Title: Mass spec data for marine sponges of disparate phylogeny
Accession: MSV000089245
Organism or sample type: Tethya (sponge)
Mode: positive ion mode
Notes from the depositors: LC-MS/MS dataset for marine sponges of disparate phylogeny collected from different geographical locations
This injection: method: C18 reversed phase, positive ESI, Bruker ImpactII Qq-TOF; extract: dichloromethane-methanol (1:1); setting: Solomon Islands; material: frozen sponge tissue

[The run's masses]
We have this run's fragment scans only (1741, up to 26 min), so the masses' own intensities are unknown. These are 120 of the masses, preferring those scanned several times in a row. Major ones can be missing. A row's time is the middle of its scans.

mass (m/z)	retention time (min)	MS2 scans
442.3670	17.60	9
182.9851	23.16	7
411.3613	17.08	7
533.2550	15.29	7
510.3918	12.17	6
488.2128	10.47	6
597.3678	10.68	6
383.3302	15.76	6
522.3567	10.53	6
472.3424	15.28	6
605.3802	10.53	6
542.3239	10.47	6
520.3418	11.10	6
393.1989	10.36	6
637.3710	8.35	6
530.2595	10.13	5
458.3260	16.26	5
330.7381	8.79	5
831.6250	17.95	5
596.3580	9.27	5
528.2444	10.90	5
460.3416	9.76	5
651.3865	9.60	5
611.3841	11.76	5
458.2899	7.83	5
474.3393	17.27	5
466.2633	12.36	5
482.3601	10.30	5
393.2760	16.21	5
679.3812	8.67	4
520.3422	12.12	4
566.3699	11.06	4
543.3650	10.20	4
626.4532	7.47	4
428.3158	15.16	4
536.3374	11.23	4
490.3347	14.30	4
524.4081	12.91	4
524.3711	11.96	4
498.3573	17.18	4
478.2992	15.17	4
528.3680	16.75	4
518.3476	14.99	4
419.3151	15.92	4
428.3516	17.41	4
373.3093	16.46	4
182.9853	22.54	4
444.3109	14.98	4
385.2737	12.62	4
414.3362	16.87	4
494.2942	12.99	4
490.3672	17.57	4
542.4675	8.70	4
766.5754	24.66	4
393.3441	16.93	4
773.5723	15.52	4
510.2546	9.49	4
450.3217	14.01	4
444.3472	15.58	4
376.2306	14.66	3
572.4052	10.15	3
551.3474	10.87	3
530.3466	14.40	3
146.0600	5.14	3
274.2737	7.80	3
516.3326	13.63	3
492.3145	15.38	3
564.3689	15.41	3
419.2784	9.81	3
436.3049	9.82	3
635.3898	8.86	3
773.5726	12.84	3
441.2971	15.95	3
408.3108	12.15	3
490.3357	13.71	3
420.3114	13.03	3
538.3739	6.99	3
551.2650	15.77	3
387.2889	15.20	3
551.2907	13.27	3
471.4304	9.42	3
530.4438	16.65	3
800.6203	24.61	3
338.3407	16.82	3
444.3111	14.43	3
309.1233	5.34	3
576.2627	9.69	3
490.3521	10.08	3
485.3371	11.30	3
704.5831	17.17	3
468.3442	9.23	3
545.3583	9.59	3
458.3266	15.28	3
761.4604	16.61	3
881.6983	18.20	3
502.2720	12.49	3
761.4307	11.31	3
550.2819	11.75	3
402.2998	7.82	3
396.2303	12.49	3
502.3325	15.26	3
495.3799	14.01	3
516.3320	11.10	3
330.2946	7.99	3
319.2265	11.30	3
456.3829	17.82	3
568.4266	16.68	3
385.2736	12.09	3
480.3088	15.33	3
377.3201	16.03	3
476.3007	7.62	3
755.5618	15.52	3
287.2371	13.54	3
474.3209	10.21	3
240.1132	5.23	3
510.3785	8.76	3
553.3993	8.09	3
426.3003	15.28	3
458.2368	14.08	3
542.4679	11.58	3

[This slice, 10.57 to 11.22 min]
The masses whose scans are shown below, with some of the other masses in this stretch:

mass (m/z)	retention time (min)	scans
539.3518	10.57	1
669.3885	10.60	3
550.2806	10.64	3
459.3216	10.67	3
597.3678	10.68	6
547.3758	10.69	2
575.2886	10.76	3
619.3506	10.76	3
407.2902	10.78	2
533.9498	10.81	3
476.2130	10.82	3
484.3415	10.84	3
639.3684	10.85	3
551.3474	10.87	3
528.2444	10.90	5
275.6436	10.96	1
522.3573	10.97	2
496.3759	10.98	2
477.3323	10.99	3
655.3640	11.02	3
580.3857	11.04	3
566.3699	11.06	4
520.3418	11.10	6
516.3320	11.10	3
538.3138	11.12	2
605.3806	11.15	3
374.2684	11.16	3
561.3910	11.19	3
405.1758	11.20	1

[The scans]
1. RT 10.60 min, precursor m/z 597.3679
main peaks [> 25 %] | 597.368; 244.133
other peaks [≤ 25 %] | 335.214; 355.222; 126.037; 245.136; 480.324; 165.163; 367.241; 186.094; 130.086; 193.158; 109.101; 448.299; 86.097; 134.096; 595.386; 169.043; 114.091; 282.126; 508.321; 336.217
Best ion formula, uncertain: C30H53N4O6S+. A better scan would help confirm this.
Annotated peaks:
597.368 C30H53N4O6S+ precursor
508.321 C27H46N3O4S+
367.241 C20H35N2O2S+
355.222 C18H31N2O5+
335.214 C19H31N2OS+
244.133 C15H18NO2+
193.158 C13H21O+
186.094 C9H16NOS+
169.043 C7H9N2OS+
165.163 C12H21+
134.096 C9H12N+
130.086 C6H12NO2+
126.037 C6H8NS+
114.091 C6H12NO+
109.101 C8H13+
86.097 C5H12N+

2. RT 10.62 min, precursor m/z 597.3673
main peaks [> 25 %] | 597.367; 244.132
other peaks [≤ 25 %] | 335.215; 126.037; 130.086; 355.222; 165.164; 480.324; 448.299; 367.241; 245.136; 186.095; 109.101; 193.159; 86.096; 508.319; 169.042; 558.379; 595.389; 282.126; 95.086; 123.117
Likely formula C30H52N4O6S ([M+H]+, ion C30H53N4O6S+). A better scan would help confirm this.
Annotated peaks:
597.367 C30H53N4O6S+ precursor
508.319 C27H46N3O4S+
448.299 C25H42N3O2S+
367.241 C20H35N2O2S+
355.222 C18H31N2O5+
244.132 C15H18NO2+
193.159 C13H21O+
186.095 C9H16NOS+
169.042 C7H9N2OS+
165.164 C12H21+
130.086 C6H12NO2+
126.037 C6H8NS+
109.101 C8H13+
95.086 C7H11+
86.096 C5H12N+

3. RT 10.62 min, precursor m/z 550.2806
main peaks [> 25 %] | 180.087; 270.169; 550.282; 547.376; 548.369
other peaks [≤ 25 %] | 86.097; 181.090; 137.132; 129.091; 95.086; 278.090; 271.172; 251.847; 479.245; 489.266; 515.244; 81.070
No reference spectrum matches. Formula: undetermined. Low-mass fragments fit 95.086 C7H11+, 86.097 C5H12N+, 81.070 C6H9+.

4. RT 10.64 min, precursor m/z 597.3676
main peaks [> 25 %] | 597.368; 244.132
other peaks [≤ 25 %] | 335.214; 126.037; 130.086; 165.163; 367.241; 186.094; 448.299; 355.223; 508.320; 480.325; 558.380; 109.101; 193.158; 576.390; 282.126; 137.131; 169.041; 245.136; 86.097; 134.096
Likely formula C30H52N4O6S ([M+H]+, ion C30H53N4O6S+). A better scan would help confirm this.
Annotated peaks:
597.368 C30H53N4O6S+ precursor
508.320 C27H46N3O4S+
367.241 C20H35N2O2S+
355.223 C18H31N2O5+
335.214 C19H31N2OS+
244.132 C15H18NO2+
193.158 C13H21O+
186.094 C9H16NOS+
169.041 C7H9N2OS+
165.163 C12H21+
134.096 C9H12N+
130.086 C6H12NO2+
126.037 C6H8NS+
109.101 C8H13+
86.097 C5H12N+

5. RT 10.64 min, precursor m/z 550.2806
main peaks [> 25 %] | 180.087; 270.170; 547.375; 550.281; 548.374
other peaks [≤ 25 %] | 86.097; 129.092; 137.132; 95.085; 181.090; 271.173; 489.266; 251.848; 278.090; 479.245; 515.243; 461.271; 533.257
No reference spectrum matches. Formula: undetermined. Low-mass fragments fit 129.092 C7H13O2+, 95.085 C7H11+, 86.097 C5H12N+. Possible markers: 86.097 (leucine or isoleucine immonium).

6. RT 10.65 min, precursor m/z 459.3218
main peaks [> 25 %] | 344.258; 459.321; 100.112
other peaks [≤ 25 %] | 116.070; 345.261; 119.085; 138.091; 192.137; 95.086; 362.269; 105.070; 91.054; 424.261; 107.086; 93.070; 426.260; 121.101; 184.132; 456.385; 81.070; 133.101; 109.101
Likely formula C27H42N2O4 ([M+H]+, ion C27H43N2O4+).
Annotated peaks:
459.321 C27H43N2O4+ precursor
362.269 C22H36NO3+
344.258 C22H34NO2+
192.137 C12H18NO+
184.132 C10H18NO2+
138.091 C8H12NO+
133.101 C10H13+
119.085 C9H11+
116.070 C5H10NO2+
109.101 C8H13+
107.086 C8H11+
105.070 C8H9+
100.112 C6H14N+
95.086 C7H11+
93.070 C7H9+
91.054 C7H7+
81.070 C6H9+

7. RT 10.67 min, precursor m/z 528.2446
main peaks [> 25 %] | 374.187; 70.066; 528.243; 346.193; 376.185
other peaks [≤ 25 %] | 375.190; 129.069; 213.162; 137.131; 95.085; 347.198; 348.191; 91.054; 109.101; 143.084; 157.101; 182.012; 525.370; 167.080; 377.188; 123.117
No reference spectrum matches. Formula: undetermined. Low-mass fragments fit 157.101 C12H13+, 109.101 C8H13+, 91.054 C7H7+, 70.066 C4H8N+. Possible markers: 70.066 (proline immonium).

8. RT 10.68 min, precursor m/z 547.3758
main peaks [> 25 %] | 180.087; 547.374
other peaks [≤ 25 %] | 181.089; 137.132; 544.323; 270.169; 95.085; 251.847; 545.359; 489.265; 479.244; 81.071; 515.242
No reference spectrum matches. Formula candidates: C28H55N2O6S+ 0.12.

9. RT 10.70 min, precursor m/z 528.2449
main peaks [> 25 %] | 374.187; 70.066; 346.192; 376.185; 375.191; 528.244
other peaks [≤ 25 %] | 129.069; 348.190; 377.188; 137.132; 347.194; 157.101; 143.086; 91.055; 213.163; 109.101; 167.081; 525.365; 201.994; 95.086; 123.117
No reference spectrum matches. Formula: undetermined. Low-mass fragments fit 157.101 C12H13+, 143.086 C11H11+, 91.055 C7H7+, 70.066 C4H8N+. Possible markers: 70.066 (proline immonium).

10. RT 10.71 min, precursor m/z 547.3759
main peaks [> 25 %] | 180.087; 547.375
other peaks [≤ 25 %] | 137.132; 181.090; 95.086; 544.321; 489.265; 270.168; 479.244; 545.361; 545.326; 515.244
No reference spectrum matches. Formula candidates: C28H55N2O6S+ 0.12. Low-mass fragments fit 95.086 C7H11+.

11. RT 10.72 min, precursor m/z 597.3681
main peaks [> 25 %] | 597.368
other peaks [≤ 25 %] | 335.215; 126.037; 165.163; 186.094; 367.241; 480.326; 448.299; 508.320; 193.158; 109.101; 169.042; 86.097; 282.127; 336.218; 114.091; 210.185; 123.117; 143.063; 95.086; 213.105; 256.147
Likely formula C30H52N4O6S ([M+H]+, ion C30H53N4O6S+).
Annotated peaks:
597.368 C30H53N4O6S+ precursor
508.320 C27H46N3O4S+
480.326 C26H46N3O3S+
367.241 C20H35N2O2S+
256.147 C12H22N3OS+
213.105 C10H17N2OS+
210.185 C13H24NO+
193.158 C13H21O+
186.094 C9H16NOS+
169.042 C7H9N2OS+
165.163 C12H21+
143.063 C6H11N2S+
126.037 C6H8NS+
114.091 C6H12NO+
109.101 C8H13+
95.086 C7H11+
86.097 C5H12N+
Chance of each structure for C30H52N4O6S [M+H]+:
CCCC(CCC(C)C1OC(=O)C(C)NC(=O)C(C(C)C)N(C)C(=O)C2(C)CSC(=N2)C(C)NC(=O)C1(C)C)OC (in silico), p=0.09
CCCC(CCC(C)C1OC(=O)C(C)NC(=O)C(C(C)CC)NC(=O)C2(C)CSC(=N2)C(C)NC(=O)C1(C)C)OC (in silico), p=0.05
not listed, p=0.86

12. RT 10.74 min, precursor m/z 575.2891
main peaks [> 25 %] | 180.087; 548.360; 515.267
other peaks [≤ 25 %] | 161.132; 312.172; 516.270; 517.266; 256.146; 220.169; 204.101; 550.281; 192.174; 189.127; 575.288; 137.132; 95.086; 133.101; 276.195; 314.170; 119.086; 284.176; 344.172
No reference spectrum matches. Formula: undetermined. Precursor loses C2H4O2 to 515.267. Low-mass fragments fit 161.132 C12H17+, 95.086 C7H11+.

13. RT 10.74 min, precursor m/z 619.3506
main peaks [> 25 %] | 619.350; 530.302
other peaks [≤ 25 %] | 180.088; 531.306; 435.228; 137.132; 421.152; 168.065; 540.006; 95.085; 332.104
Elutes with scan 2, and the two masses fit one molecule, C30H52N4O6S, as [M+H]+ there and [M+Na]+ here. So this ion is probably C30H52N4NaO6S+.
Annotated peaks:
619.350 C30H52N4NaO6S+ precursor
421.152 C17H26N4NaO5S+
180.088 C6H14NO5+
168.065 C8H10NO3+
95.085 C7H11+

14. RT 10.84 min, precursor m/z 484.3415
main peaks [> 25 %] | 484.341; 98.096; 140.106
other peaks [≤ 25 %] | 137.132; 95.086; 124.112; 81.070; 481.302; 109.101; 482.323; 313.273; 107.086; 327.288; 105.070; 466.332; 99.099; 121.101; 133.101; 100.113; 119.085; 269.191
Likely formula C30H45NO4 ([M+H]+, ion C30H46NO4+).
Annotated peaks:
484.341 C30H46NO4+ precursor
466.332 C30H44NO3+
327.288 C20H39O3+
313.273 C19H37O3+
269.191 C19H25O+
140.106 C8H14NO+
133.101 C10H13+
124.112 C8H14N+
119.085 C9H11+
109.101 C8H13+
107.086 C8H11+
105.070 C8H9+
100.113 C6H14N+
98.096 C6H12N+
95.086 C7H11+
81.070 C6H9+

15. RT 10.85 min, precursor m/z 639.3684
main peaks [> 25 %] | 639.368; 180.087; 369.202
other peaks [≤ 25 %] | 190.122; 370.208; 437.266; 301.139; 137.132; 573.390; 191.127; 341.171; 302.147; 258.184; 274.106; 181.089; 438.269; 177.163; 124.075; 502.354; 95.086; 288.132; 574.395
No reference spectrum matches. Formula candidates: C33H57N2O6P2+ 0.16. Low-mass fragments fit 95.086 C7H11+.

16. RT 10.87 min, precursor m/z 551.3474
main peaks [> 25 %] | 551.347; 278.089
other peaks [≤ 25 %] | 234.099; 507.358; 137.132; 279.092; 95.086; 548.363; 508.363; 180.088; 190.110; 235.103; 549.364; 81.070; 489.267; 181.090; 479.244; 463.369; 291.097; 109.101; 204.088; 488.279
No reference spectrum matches. Formula candidates: C33H47N2O5+ 0.08. Precursor loses CO2 to 507.358. Low-mass fragments fit 95.086 C7H11+.

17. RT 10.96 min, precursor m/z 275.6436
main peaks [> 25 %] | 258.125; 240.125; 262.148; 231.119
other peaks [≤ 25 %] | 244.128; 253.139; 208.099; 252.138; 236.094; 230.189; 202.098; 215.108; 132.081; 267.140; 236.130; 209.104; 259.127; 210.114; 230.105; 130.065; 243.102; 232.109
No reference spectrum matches. Formula: undetermined.

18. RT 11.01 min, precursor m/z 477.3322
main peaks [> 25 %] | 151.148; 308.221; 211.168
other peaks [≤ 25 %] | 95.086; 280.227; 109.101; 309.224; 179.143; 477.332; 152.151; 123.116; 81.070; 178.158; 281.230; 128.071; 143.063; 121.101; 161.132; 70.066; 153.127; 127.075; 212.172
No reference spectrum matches. Formula candidates: C27H45N2O5+ 0.38. Low-mass fragments fit 151.148 C11H19+, 109.101 C8H13+, 95.086 C7H11+, 81.070 C6H9+.

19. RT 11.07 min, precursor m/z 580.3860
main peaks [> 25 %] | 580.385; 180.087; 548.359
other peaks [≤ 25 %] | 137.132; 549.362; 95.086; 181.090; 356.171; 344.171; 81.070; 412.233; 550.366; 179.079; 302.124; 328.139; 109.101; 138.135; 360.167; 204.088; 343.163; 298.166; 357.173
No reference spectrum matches. Formula candidates: C32H54NO8+ 0.31. Precursor loses CH4O to 548.359. Low-mass fragments fit 95.086 C7H11+, 81.070 C6H9+.

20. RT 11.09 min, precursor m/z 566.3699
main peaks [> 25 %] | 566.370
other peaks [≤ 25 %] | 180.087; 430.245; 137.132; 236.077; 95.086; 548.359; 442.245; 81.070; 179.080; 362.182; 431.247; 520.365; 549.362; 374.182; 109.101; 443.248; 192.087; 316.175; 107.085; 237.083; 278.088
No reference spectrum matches. Formula candidates: C31H52NO8+ 0.86; C29H53NNaO8+ 0.08. If right, neutral C31H51NO8, [M+H]+. Under C31H52NO8+: assigned ions: 548.359 C31H50NO7+, 520.365 C30H50NO6+, 442.245 C22H36NO8+, 430.245 C21H36NO8+, 374.182 C17H28NO8+, 362.182 C16H28NO8+, 316.175 C15H26NO6+, 278.088 C10H16NO8+, 236.077 C8H14NO7+, 192.087 C7H14NO5+, 180.087 C6H14NO5+, 109.101 C8H13+, 107.085 C8H11+, 95.086 C7H11+, 81.070 C6H9+. Precursor loses H2O to 548.359, CH2O2 to 520.365.

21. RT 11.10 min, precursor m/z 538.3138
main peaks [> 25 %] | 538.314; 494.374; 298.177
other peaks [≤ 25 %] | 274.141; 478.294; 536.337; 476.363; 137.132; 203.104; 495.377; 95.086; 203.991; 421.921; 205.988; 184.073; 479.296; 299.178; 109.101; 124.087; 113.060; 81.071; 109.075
Composition C30H45NNaO6+; not identified further. Another ion of the same compound would help confirm this.
Annotated peaks:
538.314 C30H45NNaO6+ precursor
298.177 C17H25NNaO2+
274.141 C14H21NNaO3+
203.104 C11H16NaO2+
113.060 C6H9O2+
109.101 C8H13+
95.086 C7H11+
81.071 C6H9+

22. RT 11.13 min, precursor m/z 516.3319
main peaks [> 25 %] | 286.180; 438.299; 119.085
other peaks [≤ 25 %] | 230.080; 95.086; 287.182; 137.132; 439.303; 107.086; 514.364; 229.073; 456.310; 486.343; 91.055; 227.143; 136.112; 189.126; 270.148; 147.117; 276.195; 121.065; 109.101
Composition C30H46NO6+; not identified further.
Annotated peaks:
456.310 C28H42NO4+
438.299 C28H40NO3+
286.180 C18H24NO2+
276.195 C17H26NO2+
270.148 C17H20NO2+
230.080 C13H12NO3+
227.143 C16H19O+
189.126 C13H17O+
147.117 C11H15+
136.112 C9H14N+
121.065 C8H9O+
119.085 C9H11+
109.101 C8H13+
107.086 C8H11+
95.086 C7H11+
91.055 C7H7+

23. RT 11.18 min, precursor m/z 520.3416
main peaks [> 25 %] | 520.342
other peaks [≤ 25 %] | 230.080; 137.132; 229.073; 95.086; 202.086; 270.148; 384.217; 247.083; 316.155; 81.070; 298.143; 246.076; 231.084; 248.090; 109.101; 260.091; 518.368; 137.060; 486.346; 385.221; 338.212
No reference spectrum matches. Formula candidates: C33H46NO4+ 0.87. Under C33H46NO4+: assigned product ions: 384.217 C23H30NO4+, 338.212 C22H28NO2+, 316.155 C18H22NO4+, 298.143 C18H20NO3+, 270.148 C17H20NO2+, 260.091 C14H14NO4+, 248.090 C13H14NO4+, 246.076 C13H12NO4+, 230.080 C13H12NO3+, 202.086 C12H12NO2+, 137.060 C8H9O2+, 109.101 C8H13+, 95.086 C7H11+, 81.070 C6H9+.

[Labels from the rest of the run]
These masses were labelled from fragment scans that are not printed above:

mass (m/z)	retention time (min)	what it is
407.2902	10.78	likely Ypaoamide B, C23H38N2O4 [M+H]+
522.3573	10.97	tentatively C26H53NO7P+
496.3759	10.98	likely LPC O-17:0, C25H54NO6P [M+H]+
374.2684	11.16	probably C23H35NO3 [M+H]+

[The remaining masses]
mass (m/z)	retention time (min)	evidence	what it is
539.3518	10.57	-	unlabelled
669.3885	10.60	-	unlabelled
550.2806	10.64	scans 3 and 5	unlabelled
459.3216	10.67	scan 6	probably C27H42N2O4 [M+H]+
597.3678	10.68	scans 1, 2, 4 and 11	probably C30H52N4O6S [M+H]+
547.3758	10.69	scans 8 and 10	unlabelled
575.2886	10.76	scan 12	unlabelled
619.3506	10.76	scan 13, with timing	probably [M+Na]+ of the molecule that gives 597.3678 (C30H52N4O6S)
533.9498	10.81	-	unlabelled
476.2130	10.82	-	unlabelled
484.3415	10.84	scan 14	probably C30H45NO4 [M+H]+
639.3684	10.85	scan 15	unlabelled
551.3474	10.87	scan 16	unlabelled
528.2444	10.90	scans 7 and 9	unlabelled
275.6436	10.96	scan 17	unlabelled
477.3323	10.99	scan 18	unlabelled
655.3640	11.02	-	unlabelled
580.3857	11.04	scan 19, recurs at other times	unlabelled (perhaps background, or a peak's tail)
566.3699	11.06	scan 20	unlabelled
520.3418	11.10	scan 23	unlabelled
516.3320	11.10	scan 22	C30H46NO6+
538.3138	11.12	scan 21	probably C30H45NNaO6+
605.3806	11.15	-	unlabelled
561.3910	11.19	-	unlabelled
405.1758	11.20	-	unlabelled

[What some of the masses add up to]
- At 10.68 min, 2 masses probably come from one molecule, C30H52N4O6S: 597.3678 [M+H]+ and 619.3506 [M+Na]+.